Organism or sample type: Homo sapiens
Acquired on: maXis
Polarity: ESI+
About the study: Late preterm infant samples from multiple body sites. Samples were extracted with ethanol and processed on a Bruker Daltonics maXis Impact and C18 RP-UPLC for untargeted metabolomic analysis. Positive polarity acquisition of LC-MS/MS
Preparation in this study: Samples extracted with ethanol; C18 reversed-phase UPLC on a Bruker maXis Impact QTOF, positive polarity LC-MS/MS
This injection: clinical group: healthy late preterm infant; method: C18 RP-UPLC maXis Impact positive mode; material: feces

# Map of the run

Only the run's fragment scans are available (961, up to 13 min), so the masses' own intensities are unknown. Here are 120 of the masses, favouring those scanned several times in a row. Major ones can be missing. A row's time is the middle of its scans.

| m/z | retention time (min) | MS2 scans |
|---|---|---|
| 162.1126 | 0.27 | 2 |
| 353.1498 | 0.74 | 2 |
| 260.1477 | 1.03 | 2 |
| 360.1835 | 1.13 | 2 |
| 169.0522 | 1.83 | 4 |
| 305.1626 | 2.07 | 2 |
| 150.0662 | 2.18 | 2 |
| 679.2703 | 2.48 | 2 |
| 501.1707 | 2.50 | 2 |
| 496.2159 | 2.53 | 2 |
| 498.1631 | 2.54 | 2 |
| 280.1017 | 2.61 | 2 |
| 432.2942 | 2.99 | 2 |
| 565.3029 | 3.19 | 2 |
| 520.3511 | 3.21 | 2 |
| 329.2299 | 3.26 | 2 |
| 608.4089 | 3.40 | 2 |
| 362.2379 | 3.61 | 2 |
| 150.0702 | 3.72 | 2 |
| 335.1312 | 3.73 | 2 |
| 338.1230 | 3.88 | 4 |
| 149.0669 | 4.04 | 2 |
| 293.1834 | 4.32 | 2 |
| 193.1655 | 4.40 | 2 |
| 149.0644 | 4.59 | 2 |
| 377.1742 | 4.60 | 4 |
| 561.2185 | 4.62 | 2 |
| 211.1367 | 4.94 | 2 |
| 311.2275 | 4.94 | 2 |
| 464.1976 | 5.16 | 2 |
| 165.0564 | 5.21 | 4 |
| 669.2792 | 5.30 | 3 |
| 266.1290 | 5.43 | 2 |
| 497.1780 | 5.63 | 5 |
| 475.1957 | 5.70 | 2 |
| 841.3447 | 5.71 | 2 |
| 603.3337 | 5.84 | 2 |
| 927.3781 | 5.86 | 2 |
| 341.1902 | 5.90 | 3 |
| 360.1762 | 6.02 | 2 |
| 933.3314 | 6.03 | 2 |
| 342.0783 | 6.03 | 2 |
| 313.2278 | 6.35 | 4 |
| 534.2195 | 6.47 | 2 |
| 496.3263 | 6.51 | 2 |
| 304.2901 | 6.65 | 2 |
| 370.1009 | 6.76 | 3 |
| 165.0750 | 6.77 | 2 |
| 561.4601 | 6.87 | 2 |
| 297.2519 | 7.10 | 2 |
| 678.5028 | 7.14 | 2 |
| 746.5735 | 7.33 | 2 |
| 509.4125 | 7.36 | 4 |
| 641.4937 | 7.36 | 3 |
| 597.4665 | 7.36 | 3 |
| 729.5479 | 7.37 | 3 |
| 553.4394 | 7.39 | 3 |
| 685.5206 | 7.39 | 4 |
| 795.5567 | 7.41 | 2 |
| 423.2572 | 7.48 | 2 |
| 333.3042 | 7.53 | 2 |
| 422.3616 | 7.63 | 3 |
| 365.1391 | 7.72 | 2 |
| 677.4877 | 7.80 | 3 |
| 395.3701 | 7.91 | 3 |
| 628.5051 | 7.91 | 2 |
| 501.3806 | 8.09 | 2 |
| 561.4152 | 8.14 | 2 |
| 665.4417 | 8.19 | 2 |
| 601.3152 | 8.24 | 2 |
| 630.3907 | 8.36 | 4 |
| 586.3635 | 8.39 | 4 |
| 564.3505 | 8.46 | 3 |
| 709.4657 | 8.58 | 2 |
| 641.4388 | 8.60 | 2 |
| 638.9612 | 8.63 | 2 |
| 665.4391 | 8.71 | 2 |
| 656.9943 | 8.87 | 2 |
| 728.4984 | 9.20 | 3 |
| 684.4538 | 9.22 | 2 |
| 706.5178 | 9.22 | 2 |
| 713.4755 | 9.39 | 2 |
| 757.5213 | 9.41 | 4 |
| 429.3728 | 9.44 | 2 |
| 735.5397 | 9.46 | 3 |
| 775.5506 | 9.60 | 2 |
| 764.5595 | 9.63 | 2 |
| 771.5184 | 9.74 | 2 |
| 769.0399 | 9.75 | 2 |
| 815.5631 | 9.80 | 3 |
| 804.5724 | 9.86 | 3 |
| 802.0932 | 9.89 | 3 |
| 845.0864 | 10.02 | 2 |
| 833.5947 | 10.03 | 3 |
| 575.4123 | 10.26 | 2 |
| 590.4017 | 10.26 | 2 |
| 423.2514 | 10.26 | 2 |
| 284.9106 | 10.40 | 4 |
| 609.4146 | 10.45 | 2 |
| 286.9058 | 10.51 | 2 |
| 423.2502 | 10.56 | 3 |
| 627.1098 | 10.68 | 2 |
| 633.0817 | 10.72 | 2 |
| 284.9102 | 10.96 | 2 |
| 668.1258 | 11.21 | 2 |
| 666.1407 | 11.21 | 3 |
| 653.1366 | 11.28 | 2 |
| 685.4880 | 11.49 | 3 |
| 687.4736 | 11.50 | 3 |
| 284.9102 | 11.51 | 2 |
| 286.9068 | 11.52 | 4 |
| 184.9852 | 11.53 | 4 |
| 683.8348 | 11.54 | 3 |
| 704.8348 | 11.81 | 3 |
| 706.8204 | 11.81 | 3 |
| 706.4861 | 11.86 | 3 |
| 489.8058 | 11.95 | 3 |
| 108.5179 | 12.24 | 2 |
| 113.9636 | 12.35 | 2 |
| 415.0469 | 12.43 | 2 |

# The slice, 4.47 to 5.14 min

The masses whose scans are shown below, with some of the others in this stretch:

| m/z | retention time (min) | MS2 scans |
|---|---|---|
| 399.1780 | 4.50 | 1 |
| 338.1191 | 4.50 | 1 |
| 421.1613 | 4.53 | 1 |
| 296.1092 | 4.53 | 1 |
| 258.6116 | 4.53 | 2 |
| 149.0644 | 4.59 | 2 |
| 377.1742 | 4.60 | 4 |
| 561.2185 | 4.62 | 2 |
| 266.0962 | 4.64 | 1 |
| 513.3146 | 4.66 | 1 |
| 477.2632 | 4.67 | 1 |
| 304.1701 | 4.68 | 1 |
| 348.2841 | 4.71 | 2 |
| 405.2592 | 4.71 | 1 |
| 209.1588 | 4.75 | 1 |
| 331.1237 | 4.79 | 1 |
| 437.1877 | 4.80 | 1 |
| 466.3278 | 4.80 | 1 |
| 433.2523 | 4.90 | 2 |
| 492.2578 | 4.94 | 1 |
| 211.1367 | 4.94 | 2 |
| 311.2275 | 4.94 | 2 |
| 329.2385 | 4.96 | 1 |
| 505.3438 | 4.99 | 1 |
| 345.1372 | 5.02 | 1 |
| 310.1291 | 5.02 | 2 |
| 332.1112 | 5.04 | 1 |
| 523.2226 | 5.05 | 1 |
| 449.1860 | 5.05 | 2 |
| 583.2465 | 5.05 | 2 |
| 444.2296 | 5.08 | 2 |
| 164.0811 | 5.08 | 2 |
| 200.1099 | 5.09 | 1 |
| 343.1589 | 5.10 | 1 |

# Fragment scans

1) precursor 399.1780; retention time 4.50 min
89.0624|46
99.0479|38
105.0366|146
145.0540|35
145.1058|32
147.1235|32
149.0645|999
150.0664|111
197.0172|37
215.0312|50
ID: Best ion formula, uncertain: C23H27O6+. This scan alone may not settle the call. Much of the strong signal is not assigned to this ion.

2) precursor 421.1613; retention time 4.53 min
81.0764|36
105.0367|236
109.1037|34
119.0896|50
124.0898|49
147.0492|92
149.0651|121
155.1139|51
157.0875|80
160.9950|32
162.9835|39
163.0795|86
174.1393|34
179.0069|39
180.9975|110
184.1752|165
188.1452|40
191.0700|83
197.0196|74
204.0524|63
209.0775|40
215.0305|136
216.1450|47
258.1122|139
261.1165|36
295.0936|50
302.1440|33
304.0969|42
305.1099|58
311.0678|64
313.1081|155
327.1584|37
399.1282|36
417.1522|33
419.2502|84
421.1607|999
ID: Best ion formula, uncertain: C23H26NaO6+. This ion alone may not settle the call.

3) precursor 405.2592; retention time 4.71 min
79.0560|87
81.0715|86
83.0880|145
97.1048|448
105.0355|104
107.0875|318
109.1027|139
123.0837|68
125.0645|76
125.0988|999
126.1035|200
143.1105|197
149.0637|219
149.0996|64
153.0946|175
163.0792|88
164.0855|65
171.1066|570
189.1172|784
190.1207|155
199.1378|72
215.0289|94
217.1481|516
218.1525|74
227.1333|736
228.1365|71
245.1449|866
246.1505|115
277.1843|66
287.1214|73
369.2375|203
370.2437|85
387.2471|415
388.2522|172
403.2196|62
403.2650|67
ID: Mass differences fit H2O to 387.2471, 2 H2O to 369.2375. By mass alone: 109.1027 C8H13+, 107.0875 C8H11+, 81.0715 C6H9+, 79.0560 C6H7+. No formula scored well. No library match.

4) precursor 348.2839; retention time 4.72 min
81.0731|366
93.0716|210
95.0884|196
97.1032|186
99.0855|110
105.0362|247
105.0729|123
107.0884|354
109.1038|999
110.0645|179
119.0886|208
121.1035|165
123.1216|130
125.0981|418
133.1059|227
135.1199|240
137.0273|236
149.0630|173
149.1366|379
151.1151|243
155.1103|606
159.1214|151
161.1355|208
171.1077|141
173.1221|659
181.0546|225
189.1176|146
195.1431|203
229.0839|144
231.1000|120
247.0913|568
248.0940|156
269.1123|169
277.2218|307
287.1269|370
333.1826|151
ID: By mass alone: 125.0981 C8H13O+, 97.1032 C7H13+, 93.0716 C7H9+. No formula scored well. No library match.

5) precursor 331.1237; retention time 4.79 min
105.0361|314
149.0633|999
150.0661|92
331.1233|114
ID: Formula candidates: C16H19N4O2S+ 0.53. Top candidate: [M+H]+ of C16H18N4O2S. Assuming C16H19N4O2S+: assigned product ions: 149.0633 C6H13O2S+, 105.0361 C4H9OS+. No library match.

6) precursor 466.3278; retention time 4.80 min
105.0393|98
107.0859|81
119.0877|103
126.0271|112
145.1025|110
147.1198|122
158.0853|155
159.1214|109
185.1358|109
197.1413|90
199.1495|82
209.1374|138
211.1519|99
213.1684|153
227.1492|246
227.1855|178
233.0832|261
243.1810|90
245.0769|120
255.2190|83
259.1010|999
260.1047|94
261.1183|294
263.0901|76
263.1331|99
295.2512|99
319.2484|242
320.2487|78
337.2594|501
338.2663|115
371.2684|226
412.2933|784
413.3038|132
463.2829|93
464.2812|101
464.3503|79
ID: Mass differences fit 3 H2O to 412.2933. No formula scored well. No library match.

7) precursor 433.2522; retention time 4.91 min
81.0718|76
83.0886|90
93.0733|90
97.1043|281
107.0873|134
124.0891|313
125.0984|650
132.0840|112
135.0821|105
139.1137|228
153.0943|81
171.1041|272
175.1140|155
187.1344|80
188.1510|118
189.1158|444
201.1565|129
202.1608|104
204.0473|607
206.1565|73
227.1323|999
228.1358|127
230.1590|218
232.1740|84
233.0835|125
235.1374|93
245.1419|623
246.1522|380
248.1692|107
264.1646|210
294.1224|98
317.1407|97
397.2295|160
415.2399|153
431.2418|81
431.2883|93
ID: Mass differences fit H2O to 415.2399, 2 H2O to 397.2295. By mass alone: 139.1137 C9H15O+, 107.0873 C8H11+, 81.0718 C6H9+. No formula scored well. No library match.

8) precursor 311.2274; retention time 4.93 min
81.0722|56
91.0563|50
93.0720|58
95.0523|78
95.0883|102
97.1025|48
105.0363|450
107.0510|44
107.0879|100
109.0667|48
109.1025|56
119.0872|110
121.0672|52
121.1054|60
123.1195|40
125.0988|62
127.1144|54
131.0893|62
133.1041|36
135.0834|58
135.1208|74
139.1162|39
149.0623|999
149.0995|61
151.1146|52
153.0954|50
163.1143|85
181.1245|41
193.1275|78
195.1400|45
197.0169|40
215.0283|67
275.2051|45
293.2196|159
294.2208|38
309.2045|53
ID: Mass differences fit H2O to 293.2196. By mass alone: 109.1025 C8H13+. No formula scored well. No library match.

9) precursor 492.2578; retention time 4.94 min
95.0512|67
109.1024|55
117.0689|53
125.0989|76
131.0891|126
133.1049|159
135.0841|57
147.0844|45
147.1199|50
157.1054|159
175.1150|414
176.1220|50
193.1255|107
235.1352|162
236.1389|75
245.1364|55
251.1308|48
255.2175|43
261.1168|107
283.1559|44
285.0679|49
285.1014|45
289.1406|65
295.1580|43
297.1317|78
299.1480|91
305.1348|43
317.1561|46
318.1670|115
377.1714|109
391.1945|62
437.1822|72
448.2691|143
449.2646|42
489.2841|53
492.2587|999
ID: Mass differences fit CO2 to 448.2691. By mass alone: 109.1024 C8H13+, 95.0512 C6H7O+. No formula scored well. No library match.

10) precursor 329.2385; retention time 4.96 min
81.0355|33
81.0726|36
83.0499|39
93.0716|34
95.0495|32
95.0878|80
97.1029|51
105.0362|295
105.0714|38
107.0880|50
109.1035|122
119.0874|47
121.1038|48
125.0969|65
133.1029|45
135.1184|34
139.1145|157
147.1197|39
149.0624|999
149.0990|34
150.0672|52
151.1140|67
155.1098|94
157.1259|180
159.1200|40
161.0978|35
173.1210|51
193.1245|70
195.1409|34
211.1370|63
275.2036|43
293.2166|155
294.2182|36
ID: Mass differences fit 2 H2O to 293.2166. By mass alone: 97.1029 C7H13+. No formula scored well. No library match.

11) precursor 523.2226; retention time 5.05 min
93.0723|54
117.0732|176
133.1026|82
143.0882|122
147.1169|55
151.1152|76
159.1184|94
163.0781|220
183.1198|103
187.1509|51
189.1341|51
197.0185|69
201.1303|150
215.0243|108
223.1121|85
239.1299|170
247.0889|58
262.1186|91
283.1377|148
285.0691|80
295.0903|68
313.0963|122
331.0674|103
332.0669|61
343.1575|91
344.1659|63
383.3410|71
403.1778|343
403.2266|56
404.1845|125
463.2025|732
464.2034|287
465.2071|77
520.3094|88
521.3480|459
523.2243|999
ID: Mass differences fit C2H4O2 to 463.2025, C6H12O6 to 343.1575. No formula scored well. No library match.

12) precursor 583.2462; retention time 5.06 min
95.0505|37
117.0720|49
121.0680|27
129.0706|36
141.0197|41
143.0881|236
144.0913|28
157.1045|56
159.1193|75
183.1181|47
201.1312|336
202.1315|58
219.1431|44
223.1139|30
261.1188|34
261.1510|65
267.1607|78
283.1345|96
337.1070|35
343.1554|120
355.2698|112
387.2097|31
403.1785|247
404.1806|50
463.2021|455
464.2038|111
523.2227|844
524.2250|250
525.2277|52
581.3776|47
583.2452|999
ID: Best ion formula, uncertain: C28H39O13+. This scan alone may not settle the call. (p = 0.65).
Fragment ions: 95.0505 C6H7O+ | 117.0720 C9H9+ | 129.0706 C10H9+ | 141.0197 C6H5O4+ | 183.1181 C14H15+ | 261.1510 C16H21O3+ | 267.1607 C15H23O4+ | 283.1345 C18H19O3+ | 343.1554 C20H23O5+ | 403.1785 C22H27O7+ | 463.2021 C24H31O9+ | 523.2227 C26H35O11+ (C2H4O2 lost) | 583.2452 C28H39O13+ precursor

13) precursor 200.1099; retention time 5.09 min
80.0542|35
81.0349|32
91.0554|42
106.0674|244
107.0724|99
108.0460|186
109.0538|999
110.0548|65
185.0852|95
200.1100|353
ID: Formula candidates: C10H18NOS+ 0.48. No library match.

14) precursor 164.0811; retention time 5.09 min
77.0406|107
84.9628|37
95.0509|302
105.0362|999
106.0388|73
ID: Best ion formula, uncertain: C8H10N3O+. Much of the strong signal is not assigned to this ion.

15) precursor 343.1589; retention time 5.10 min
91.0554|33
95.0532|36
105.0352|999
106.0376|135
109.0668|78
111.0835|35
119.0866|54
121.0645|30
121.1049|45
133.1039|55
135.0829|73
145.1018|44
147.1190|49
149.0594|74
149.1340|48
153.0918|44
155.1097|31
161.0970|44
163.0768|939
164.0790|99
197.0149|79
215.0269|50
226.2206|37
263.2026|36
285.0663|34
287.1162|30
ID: Best ion formula, uncertain: C20H24ClN2O+. This scan alone may not settle the call. (p = 0.68).
Fragment ions: 105.0352 C7H5O+ | 109.0668 C7H9O+ | 119.0866 C9H11+ | 145.1018 C11H13+ | 149.1340 C11H17+ | 161.0970 C11H13O+ | 197.0149 C13H6Cl+ | 215.0269 C13H8ClO+

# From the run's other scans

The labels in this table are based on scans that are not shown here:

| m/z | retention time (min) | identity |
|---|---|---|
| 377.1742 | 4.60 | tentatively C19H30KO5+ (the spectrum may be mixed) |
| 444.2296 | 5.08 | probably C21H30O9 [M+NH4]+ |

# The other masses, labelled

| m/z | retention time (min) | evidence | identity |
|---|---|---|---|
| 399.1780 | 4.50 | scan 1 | tentatively C23H27O6+ (the spectrum may be mixed) |
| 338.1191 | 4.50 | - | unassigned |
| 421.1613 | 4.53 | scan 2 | tentatively C23H26NaO6+ |
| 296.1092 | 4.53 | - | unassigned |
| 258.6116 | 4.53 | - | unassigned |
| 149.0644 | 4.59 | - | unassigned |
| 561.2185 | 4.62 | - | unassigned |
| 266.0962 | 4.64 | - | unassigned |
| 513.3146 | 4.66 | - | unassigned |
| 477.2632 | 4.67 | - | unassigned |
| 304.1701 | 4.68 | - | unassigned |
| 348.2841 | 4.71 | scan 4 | unassigned |
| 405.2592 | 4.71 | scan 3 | unassigned |
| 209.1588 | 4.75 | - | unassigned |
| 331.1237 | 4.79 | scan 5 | unassigned |
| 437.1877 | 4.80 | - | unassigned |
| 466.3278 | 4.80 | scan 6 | unassigned |
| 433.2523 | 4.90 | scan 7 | unassigned |
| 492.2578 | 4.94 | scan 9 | unassigned |
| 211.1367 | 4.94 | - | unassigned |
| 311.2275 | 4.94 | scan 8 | unassigned |
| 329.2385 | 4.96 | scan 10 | unassigned |
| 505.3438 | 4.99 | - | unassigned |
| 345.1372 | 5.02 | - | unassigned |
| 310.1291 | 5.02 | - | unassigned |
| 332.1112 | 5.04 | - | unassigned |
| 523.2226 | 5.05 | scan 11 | unassigned |
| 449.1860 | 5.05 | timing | probably [M+Na]+ of the molecule that gives 444.2296 (C21H30O9) |
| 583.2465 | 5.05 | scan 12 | tentatively C28H39O13+ |
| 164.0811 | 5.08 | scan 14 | tentatively C8H10N3O+ (the spectrum may be mixed) |
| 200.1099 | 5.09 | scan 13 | unassigned |
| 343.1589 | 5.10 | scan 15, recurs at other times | tentatively C20H24ClN2O+ (perhaps background, or a peak's tail) |

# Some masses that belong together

- At 5.08 min, 2 masses probably come from one molecule, C21H30O9: 444.2296 [M+NH4]+ and 449.1860 [M+Na]+.